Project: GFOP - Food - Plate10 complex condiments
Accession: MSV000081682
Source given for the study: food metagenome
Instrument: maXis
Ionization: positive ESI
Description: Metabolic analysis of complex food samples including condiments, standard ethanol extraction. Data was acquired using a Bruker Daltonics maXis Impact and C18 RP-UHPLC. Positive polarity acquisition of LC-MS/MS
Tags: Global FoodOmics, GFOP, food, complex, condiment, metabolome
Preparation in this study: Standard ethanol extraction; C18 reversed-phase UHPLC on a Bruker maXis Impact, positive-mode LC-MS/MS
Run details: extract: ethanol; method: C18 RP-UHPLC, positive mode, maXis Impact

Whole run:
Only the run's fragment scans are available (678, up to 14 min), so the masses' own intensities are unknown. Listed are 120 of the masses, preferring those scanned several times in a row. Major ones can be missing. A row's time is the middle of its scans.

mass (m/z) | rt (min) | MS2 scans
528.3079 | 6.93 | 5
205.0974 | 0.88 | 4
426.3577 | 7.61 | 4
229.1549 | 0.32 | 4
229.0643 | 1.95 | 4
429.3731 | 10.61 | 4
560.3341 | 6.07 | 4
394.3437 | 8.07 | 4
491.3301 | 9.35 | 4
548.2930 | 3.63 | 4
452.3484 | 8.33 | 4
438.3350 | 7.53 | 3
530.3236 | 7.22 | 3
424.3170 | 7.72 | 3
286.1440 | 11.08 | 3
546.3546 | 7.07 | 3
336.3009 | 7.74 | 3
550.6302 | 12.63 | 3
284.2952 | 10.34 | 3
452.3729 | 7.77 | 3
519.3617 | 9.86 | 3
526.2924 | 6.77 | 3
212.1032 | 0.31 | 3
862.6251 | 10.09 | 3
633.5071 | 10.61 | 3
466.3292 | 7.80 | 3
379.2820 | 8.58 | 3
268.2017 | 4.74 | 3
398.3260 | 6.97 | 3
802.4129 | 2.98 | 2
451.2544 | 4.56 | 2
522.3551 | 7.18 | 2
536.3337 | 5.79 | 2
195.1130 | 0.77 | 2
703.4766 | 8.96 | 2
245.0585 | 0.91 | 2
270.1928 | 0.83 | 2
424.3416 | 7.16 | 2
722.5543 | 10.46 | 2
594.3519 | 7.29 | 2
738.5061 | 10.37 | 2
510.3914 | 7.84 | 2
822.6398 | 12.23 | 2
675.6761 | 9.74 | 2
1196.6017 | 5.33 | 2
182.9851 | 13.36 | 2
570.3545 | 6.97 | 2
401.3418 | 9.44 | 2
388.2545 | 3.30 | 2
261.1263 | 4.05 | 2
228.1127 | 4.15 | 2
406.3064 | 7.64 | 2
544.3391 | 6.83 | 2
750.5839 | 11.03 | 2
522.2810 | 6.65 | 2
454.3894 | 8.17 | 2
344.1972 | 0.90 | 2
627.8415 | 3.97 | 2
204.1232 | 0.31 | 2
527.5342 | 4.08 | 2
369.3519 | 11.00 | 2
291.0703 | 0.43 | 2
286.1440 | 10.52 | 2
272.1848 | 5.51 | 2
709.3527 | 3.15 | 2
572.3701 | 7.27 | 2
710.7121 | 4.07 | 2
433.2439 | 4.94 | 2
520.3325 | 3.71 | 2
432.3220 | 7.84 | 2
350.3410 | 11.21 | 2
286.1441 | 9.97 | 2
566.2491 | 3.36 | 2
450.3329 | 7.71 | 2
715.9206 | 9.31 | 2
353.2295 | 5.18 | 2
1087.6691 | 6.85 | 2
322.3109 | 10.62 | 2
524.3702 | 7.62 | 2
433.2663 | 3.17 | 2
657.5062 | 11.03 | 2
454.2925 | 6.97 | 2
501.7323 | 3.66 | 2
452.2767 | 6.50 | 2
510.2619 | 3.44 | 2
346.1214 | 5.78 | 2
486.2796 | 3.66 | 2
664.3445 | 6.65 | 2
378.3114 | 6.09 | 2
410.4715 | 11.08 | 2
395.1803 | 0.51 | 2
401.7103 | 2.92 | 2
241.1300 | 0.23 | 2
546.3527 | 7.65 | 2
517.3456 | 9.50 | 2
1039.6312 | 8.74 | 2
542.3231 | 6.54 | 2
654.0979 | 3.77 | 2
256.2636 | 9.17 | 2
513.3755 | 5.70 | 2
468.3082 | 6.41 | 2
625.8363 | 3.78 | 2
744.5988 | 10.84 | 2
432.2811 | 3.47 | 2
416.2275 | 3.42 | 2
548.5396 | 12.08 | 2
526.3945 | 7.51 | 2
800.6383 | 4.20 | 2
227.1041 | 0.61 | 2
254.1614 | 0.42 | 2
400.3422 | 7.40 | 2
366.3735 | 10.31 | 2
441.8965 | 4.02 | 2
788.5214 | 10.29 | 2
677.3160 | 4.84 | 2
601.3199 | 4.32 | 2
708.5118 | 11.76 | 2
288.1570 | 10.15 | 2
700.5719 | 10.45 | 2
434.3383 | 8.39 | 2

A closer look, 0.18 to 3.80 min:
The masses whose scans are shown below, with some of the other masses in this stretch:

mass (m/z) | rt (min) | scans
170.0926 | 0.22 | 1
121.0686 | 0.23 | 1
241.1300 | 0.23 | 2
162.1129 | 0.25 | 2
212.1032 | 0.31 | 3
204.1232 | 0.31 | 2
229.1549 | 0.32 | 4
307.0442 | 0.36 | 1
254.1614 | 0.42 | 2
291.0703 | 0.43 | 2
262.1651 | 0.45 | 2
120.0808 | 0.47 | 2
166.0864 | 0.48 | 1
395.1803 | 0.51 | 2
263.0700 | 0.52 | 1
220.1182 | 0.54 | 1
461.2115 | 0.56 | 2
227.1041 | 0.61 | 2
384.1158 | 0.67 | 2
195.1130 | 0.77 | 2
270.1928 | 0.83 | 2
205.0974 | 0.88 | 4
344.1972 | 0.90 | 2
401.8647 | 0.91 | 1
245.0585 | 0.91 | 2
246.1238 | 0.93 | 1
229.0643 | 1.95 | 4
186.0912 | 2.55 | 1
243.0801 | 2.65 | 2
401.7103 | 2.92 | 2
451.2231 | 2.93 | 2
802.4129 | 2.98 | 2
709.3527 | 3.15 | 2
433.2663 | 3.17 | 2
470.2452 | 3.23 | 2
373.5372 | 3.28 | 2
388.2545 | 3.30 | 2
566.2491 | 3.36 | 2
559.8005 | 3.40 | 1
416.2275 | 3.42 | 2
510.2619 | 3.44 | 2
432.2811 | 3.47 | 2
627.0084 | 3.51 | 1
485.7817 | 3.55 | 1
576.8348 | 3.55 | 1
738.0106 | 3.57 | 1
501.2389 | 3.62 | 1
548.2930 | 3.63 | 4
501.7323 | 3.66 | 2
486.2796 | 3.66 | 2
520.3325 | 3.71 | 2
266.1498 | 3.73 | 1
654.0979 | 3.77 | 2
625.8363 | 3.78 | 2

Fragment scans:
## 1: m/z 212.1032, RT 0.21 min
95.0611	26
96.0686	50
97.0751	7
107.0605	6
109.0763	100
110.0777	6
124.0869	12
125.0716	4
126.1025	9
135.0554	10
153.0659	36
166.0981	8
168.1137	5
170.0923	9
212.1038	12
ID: Likely N-Acetyl-3-methylhistidine, CC(=O)NC(Cc1cncn1C)C(=O)O (C9H13N3O3, [M+H]+). Estimated probability 0.78. Class: Carboxylic acids and derivatives.
Ranked candidates for C9H13N3O3 [M+H]+: N-Acetyl-3-methylhistidine, CC(=O)NC(Cc1cncn1C)C(=O)O: 0.78; N-Acetyl-1-methyl-histidine, CC(=O)NC(Cc1cn(C)cn1)C(=O)O: 0.03; other: 0.19
Peaks: 212.1038 precursor; 170.0923 C7H12N3O2+ (loss of C2H2O); 168.1137 C8H14N3O+ (loss of CO2); 166.0981 C8H12N3O+ (loss of CH2O2); 153.0659 C7H9N2O2+ (loss of C2H5NO); 135.0554 C7H7N2O+ (loss of C2H7NO2); 126.1025 C6H12N3+ (loss of C3H2O3); 125.0716 C6H9N2O+ (loss of C3H5NO2); 124.0869 C6H10N3+ (loss of C3H4O3); 109.0763 C6H9N2+; 107.0605 C6H7N2+; 97.0751 C5H9N2+; 95.0611 C5H7N2+

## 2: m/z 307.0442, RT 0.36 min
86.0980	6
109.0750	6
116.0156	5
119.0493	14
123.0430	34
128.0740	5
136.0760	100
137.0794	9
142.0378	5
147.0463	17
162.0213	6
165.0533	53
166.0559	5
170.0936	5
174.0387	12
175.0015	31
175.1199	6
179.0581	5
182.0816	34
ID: Mass differences fit C5H8O4 to 175.0015. No confident formula. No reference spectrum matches.

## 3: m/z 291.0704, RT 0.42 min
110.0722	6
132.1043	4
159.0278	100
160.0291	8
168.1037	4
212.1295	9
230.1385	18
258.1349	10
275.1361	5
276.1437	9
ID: Likely Inosine, O=c1nc[nH]c2c1ncn2C1OC(CO)C(O)C1O (C10H12N4O5, [M+Na]+). Estimated probability 0.74. Class: Purine nucleosides.
Ranked candidates for C10H12N4O5 [M+Na]+: Inosine, O=c1nc[nH]c2c1ncn2C1OC(CO)C(O)C1O: 0.74; other: 0.26
Peaks: 159.0278 C5H4N4NaO+; 110.0722 C5H8N3+

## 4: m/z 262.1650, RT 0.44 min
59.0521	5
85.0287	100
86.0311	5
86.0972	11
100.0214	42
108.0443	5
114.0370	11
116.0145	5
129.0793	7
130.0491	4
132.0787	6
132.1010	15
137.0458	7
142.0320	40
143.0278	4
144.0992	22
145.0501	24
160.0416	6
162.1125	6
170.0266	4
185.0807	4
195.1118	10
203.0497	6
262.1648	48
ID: Likely formula C12H23NO5 ([M+H]+, ion C12H24NO5+). Estimated probability 0.88.
Peaks: 262.1648 precursor; 185.0807 C9H13O4+; 162.1125 C7H16NO3+; 145.0501 C6H9O4+; 132.1010 C6H14NO2+; 130.0491 C5H8NO3+; 108.0443 C6H6NO+; 86.0972 C5H12N+; 85.0287 C4H5O2+

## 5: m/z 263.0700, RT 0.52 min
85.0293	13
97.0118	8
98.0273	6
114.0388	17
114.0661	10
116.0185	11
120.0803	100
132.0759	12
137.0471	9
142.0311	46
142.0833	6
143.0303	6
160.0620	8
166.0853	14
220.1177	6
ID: Low-mass fragments fit 120.0803 C8H10N+. Often a marker: 120.0803 (phenylalanine immonium); isomers are possible. No confident formula. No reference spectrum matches.

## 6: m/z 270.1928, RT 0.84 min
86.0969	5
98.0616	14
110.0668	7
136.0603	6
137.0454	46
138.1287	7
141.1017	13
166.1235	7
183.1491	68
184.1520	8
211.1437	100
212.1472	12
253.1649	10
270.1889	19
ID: Likely formula C12H23N5O2 ([M+H]+, ion C12H24N5O2+). Estimated probability 0.84. Class: Carboxylic acids and derivatives.
Ranked candidates for C12H23N5O2 [M+H]+: cyclo(L-Leu-Arg), CC(C)CC1NC(=O)C(CCCNC(=N)N)NC1=O: 0.43; CCC(C)C1NC(=O)C(CCCNC(=N)N)NC1=O (in silico): 0.06; other: 0.51
Peaks: 253.1649 C12H21N4O2+ (loss of NH3); 211.1437 C11H19N2O2+ (loss of CH5N3); 183.1491 C10H19N2O+ (loss of C2H5N3O); 166.1235 C10H16NO+; 141.1017 C7H13N2O+; 138.1287 C9H16N+; 137.0454 C5H5N4O+; 86.0969 C5H12N+

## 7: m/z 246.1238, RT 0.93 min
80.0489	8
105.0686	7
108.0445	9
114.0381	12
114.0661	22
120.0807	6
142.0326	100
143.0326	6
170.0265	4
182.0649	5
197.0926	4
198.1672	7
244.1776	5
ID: The ion is C13H16N3O2+. This ion alone may not settle the call. Much of the strong signal is not assigned to this ion.

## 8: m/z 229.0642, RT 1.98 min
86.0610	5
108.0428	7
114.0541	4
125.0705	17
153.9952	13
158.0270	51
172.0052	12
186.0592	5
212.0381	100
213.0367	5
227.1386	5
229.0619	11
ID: Likely formula C9H12N2O3S ([M+H]+, ion C9H13N2O3S+). Estimated probability 0.91.
Peaks: 229.0619 precursor; 212.0381 C9H10NO3S+ (loss of NH3); 186.0592 C8H12NO2S+ (loss of HNCO); 158.0270 C6H8NO2S+ (loss of C3H5NO); 153.9952 C6H4NO2S+ (loss of C3H9NO); 125.0705 C6H9N2O+; 114.0541 C5H8NO2+

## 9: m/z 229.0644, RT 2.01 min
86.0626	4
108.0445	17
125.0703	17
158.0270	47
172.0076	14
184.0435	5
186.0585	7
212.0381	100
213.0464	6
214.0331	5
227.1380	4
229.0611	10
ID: Likely formula C9H12N2O3S ([M+H]+, ion C9H13N2O3S+). Estimated probability 0.92.
Peaks: 212.0381 C9H10NO3S+ (loss of NH3); 186.0585 C8H12NO2S+ (loss of HNCO); 184.0435 C8H10NO2S+ (loss of CH3NO); 158.0270 C6H8NO2S+ (loss of C3H5NO); 125.0703 C6H9N2O+; 108.0445 C6H6NO+

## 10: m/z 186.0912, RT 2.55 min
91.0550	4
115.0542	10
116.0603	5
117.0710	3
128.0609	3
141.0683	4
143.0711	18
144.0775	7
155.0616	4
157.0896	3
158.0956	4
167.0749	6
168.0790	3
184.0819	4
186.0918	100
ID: Tentative composition C12H12NO+. The call may need more than this one scan.

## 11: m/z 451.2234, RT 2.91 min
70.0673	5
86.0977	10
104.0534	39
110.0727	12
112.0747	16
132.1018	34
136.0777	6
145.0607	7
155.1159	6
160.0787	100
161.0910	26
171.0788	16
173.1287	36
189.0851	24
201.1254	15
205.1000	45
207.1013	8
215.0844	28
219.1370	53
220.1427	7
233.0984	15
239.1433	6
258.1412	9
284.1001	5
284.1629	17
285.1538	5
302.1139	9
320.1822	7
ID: Likely formula C18H34N4O7S ([M+H]+, ion C18H35N4O7S+). Estimated probability 0.95.
Ranked candidates for C18H34N4O7S [M+H]+: CSCCC(N)C(=O)NC(C(=O)NC(CO)C(=O)NC(CC(C)C)C(=O)O)C(C)O (in silico): 0.12; CCC(C)C(NC(=O)C(CO)NC(=O)C(NC(=O)C(N)CCSC)C(C)O)C(=O)O (in silico): 0.06; other: 0.82
Peaks: 320.1822 C13H26N3O6+; 284.1629 C10H26N3O4S+; 219.1370 C14H19O2+; 207.1013 C12H15O3+; 205.1000 C8H17N2O2S+; 201.1254 C12H15N3+•; 173.1287 C8H17N2O2+; 171.0788 C10H9N3+•; 160.0787 C7H14NOS+; 145.0607 C5H9N2O3+; 132.1018 C6H14NO2+; 104.0534 C4H10NS+

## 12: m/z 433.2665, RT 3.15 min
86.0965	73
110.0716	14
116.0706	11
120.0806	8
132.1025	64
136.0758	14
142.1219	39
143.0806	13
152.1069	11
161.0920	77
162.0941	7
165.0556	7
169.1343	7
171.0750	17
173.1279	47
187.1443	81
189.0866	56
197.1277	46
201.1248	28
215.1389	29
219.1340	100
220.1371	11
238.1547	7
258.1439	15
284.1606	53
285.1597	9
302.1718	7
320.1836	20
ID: Likely formula C19H36N4O7 ([M+H]+, ion C19H37N4O7+). Estimated probability 0.97. Class: Polypeptides.
Peaks: 302.1718 C13H24N3O5+; 285.1597 C17H21N2O2+; 284.1606 C13H22N3O4+; 258.1439 C11H20N3O4+; 238.1547 C12H20N3O2+; 219.1340 C9H19N2O4+; 215.1389 C10H19N2O3+; 197.1277 C10H17N2O2+; 189.0866 C7H13N2O4+; 187.1443 C9H19N2O2+; 173.1279 C8H17N2O2+; 169.1343 C9H17N2O+; 161.0920 C6H13N2O3+; 152.1069 C9H14NO+; 143.0806 C6H11N2O2+; 142.1219 C8H16NO+; 136.0758 C8H10NO+; 132.1025 C6H14NO2+; 120.0806 C8H10N+; 116.0706 C5H10NO2+; 110.0716 C5H8N3+; 86.0965 C5H12N+

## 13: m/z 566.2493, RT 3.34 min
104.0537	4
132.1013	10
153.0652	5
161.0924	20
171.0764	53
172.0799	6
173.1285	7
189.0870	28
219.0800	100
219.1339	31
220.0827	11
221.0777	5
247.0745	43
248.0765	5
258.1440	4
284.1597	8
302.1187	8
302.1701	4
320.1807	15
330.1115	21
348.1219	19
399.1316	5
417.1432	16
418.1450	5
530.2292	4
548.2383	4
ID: Likely formula C22H39N5O10S ([M+H]+, ion C22H40N5O10S+). Estimated probability 0.99. Class: Carboxylic acids and derivatives.
Peaks: 548.2383 C22H38N5O9S+ (loss of H2O); 530.2292 C22H36N5O8S+ (loss of 2 H2O); 417.1432 C16H25N4O7S+; 399.1316 C15H27O10S+; 348.1219 C13H22N3O6S+; 330.1115 C13H20N3O5S+; 284.1597 C13H22N3O4+; 258.1440 C11H20N3O4+; 221.0777 C7H13N2O6+; 219.1339 C9H19N2O4+; 189.0870 C7H13N2O4+; 173.1285 C8H17N2O2+; 171.0764 C7H11N2O3+; 161.0924 C6H13N2O3+; 153.0652 C7H9N2O2+; 132.1013 C6H14NO2+; 104.0537 C4H10NS+

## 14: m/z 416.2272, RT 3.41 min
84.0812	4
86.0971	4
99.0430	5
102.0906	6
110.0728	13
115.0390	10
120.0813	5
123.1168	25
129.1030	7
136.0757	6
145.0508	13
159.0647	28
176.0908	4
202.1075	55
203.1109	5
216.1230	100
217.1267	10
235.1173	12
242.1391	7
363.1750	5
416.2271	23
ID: Likely formula C20H33NO8 ([M+H]+, ion C20H34NO8+). Estimated probability 0.95.
Ranked candidates for C20H33NO8 [M+H]+: COC(=O)CCC(=O)OCCN1C(C)(C)CC(OC(=O)CCC(=O)O)CC1(C)C (in silico): 0.17; other: 0.83
Peaks: 416.2271 precursor; 242.1391 C12H20NO4+; 235.1173 C10H19O6+; 216.1230 C10H18NO4+; 202.1075 C9H16NO4+; 176.0908 C7H14NO4+; 159.0647 C7H11O4+; 136.0757 C8H10NO+; 123.1168 C9H15+; 120.0813 C8H10N+; 115.0390 C5H7O3+; 102.0906 C5H12NO+; 86.0971 C5H12N+; 84.0812 C5H10N+

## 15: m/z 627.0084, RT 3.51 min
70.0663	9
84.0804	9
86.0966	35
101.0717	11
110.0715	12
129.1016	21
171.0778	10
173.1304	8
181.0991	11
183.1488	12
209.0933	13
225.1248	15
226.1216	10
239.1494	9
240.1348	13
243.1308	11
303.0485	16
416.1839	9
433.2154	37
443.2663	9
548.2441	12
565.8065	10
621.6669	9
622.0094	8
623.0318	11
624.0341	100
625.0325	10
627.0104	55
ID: Low-mass fragments fit 101.0717 C4H9N2O+, 86.0966 C5H12N+, 84.0804 C5H10N+. Often a marker: 86.0966 (leucine or isoleucine immonium); isomers are possible. No confident formula. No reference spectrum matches.

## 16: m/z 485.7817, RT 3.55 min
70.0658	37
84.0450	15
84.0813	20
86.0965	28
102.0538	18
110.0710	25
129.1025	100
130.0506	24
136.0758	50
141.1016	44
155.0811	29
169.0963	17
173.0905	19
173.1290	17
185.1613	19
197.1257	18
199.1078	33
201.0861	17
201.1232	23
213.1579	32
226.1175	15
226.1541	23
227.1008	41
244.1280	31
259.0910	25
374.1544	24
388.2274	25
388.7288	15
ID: Low-mass fragments fit 136.0758 C8H10NO+, 130.0506 C5H8NO3+, 129.1025 C6H13N2O+, 110.0710 C5H8N3+, 86.0965 C5H12N+, 84.0813 C5H10N+, 84.0450 C4H6NO+, 70.0658 C4H8N+. Often a marker: 136.0758 (tyrosine immonium), 110.0710 (histidine immonium), 86.0965 (leucine or isoleucine immonium); isomers are possible. No confident formula. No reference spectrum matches.

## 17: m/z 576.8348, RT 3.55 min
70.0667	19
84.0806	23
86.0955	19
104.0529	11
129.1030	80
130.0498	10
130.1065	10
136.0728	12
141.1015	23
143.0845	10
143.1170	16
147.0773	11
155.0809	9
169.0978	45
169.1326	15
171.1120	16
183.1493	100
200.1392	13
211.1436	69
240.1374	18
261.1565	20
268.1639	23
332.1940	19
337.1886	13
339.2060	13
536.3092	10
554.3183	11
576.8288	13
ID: Low-mass fragments fit 130.0498 C5H8NO3+, 129.1030 C6H13N2O+, 86.0955 C5H12N+, 84.0806 C5H10N+. Often a marker: 86.0955 (leucine or isoleucine immonium), 84.0806 (lysine or pipecolate immonium); isomers are possible. No confident formula. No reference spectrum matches.

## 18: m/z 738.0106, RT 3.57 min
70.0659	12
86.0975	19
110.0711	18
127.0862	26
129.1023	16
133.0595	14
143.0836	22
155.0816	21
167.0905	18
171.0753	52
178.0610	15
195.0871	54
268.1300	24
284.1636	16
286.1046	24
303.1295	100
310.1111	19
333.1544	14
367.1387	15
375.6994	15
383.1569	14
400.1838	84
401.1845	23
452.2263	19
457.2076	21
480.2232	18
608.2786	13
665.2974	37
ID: Low-mass fragments fit 155.0816 C7H11N2O2+, 129.1023 C6H13N2O+, 110.0711 C5H8N3+, 70.0659 C4H8N+. Often a marker: 110.0711 (histidine immonium); isomers are possible. No confident formula. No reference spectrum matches.

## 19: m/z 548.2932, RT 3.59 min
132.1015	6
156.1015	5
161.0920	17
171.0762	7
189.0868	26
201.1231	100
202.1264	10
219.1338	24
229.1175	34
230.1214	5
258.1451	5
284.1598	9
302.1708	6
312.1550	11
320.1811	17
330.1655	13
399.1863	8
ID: Likely formula C23H41N5O10 ([M+H]+, ion C23H42N5O10+). Estimated probability 0.99.
Peaks: 399.1863 C17H27N4O7+; 330.1655 C14H24N3O6+; 320.1811 C13H26N3O6+; 312.1550 C14H22N3O5+; 302.1708 C13H24N3O5+; 284.1598 C13H22N3O4+; 258.1451 C11H20N3O4+; 229.1175 C10H17N2O4+; 219.1338 C9H19N2O4+; 201.1231 C9H17N2O3+; 189.0868 C7H13N2O4+; 171.0762 C7H11N2O3+; 161.0920 C6H13N2O3+; 156.1015 C8H14NO2+; 132.1015 C6H14NO2+

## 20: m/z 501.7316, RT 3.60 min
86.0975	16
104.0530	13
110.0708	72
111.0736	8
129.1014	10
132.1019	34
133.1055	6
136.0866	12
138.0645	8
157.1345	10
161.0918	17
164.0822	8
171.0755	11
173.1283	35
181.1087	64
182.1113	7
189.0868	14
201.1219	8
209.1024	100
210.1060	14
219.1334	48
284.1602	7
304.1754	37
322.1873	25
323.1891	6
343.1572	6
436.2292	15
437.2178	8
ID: Low-mass fragments fit 171.0755 C7H11N2O3+, 161.0918 C6H13N2O3+, 136.0866 C7H10N3+, 110.0708 C5H8N3+. Often a marker: 110.0708 (histidine immonium); isomers are possible. No confident formula. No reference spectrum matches.

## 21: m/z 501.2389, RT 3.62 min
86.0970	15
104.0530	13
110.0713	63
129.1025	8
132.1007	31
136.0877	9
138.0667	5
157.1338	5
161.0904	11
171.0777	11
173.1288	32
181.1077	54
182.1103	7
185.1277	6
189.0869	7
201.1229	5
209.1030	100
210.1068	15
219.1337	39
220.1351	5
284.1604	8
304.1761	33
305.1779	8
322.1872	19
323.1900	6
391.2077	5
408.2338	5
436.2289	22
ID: Low-mass fragments fit 157.1338 C8H17N2O+, 129.1025 C6H13N2O+, 86.0970 C5H12N+. No confident formula. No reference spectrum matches.

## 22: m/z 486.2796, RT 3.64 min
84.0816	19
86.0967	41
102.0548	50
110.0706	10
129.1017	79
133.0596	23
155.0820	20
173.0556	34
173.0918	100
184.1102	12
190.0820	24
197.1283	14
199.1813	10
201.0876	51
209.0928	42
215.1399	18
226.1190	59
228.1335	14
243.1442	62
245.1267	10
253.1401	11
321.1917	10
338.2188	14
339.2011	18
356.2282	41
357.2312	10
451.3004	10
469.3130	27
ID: Low-mass fragments fit 173.0918 C7H13N2O3+, 173.0556 C6H9N2O4+, 110.0706 C5H8N3+, 102.0548 C4H8NO2+, 86.0967 C5H12N+, 84.0816 C5H10N+. Often a marker: 86.0967 (leucine or isoleucine immonium), 84.0816 (lysine or pipecolate immonium); isomers are possible. No confident formula. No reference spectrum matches.

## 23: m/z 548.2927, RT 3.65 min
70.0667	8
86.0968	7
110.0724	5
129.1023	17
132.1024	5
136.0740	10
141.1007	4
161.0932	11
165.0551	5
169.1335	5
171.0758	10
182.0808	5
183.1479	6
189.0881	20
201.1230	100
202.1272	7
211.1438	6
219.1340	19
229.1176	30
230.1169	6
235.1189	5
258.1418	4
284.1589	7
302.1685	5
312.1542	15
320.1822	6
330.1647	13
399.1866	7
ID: Likely formula C23H41N5O10 ([M+H]+, ion C23H42N5O10+). Estimated probability 0.96.
Peaks: 399.1866 C17H27N4O7+; 330.1647 C14H24N3O6+; 320.1822 C13H26N3O6+; 312.1542 C14H22N3O5+; 302.1685 C8H24N5O7+; 284.1589 C13H22N3O4+; 258.1418 C6H20N5O6+; 230.1169 C14H16NO2+; 229.1176 C10H17N2O4+; 219.1340 C9H19N2O4+; 211.1438 C11H19N2O2+; 201.1230 C9H17N2O3+; 182.0808 C9H12NO3+; 171.0758 C7H11N2O3+; 169.1335 C9H17N2O+; 165.0551 C9H9O3+; 132.1024 C6H14NO2+; 129.1023 C6H13N2O+; 86.0968 C5H12N+

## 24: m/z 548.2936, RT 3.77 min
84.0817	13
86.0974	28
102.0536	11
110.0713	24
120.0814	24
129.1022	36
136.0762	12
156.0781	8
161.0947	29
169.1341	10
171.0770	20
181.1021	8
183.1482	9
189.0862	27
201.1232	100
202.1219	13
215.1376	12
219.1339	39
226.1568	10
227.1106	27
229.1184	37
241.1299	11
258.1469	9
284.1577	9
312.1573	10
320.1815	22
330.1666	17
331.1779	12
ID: Likely formula C23H41N5O10 ([M+H]+, ion C23H42N5O10+). This scan alone may not settle the call. Estimated probability 0.88.
Peaks: 330.1666 C14H24N3O6+; 320.1815 C13H26N3O6+; 312.1573 C16H24O6+•; 241.1299 C10H17N4O3+; 229.1184 C10H17N2O4+; 219.1339 C9H19N2O4+; 202.1219 C13H16NO+; 201.1232 C9H17N2O3+; 189.0862 C7H13N2O4+; 181.1021 C14H13+; 171.0770 C7H11N2O3+; 169.1341 C9H17N2O+; 161.0947 C9H11N3+•; 136.0762 C8H10NO+; 129.1022 C6H13N2O+; 120.0814 C8H10N+; 110.0713 C5H8N3+; 86.0974 C5H12N+; 84.0817 C5H10N+

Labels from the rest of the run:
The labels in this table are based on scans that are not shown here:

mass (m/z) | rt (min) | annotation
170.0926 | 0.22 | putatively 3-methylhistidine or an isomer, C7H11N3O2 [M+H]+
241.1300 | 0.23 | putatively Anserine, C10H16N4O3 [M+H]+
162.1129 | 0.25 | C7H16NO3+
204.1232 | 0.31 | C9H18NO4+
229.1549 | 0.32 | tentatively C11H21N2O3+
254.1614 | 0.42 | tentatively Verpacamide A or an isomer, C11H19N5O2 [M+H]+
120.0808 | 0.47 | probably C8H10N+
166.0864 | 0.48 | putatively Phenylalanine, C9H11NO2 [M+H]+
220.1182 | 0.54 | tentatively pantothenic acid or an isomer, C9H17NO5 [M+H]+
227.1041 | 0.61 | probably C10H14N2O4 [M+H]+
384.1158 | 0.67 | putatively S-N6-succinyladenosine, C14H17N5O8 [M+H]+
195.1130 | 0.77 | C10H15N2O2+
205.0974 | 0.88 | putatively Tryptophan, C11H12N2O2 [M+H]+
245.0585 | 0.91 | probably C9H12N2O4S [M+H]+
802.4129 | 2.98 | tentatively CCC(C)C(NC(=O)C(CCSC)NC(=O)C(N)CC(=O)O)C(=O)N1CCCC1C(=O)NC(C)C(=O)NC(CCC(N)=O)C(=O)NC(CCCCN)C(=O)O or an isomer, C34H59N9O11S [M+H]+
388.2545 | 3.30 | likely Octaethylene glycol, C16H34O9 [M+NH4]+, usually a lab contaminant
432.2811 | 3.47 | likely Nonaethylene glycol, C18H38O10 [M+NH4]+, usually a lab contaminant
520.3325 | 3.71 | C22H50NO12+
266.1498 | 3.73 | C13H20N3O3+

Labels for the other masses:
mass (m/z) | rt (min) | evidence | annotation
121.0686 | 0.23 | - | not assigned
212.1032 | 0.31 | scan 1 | likely N-Acetyl-3-methylhistidine, C9H13N3O3 [M+H]+
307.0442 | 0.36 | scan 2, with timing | probably [M+K]+ of the molecule that gives 291.0703 (likely Inosine)
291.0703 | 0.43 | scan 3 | likely Inosine, C10H12N4O5 [M+Na]+
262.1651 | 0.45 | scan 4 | probably C12H23NO5 [M+H]+
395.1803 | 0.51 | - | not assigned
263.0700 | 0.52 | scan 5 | not assigned
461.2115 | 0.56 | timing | probably [2M+Na]+ of the molecule that gives 220.1182 (tentatively pantothenic acid or an isomer)
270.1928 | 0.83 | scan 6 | probably C12H23N5O2 [M+H]+
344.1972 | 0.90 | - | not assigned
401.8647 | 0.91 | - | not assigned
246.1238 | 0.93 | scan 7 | probably C13H16N3O2+ (the spectrum may be mixed)
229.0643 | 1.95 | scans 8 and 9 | probably C9H12N2O3S [M+H]+
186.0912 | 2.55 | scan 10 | tentatively C12H12NO+
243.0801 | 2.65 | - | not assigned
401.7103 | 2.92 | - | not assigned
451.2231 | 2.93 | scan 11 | probably C18H34N4O7S [M+H]+
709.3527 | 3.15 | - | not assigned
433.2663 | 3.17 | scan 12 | probably C19H36N4O7 [M+H]+
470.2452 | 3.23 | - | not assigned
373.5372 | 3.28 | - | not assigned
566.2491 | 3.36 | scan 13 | probably C22H39N5O10S [M+H]+
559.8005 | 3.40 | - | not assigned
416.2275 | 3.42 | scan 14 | probably C20H33NO8 [M+H]+
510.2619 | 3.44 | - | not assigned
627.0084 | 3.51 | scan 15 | not assigned
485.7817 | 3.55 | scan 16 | not assigned
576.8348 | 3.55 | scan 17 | not assigned
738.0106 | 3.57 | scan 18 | not assigned
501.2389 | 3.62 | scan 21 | not assigned
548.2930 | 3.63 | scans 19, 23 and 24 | probably C23H41N5O10 [M+H]+
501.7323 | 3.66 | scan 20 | not assigned
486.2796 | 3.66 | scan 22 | not assigned
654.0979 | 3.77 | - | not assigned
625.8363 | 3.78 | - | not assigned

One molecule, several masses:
- At 0.43 min, 2 masses probably come from one molecule, likely Inosine (C10H12N4O5): 291.0703 [M+Na]+ and 307.0442 [M+K]+.
- At 0.54 min, 2 masses probably come from one molecule, tentatively pantothenic acid or an isomer (C9H17NO5): 220.1182 [M+H]+ and 461.2115 [2M+Na]+.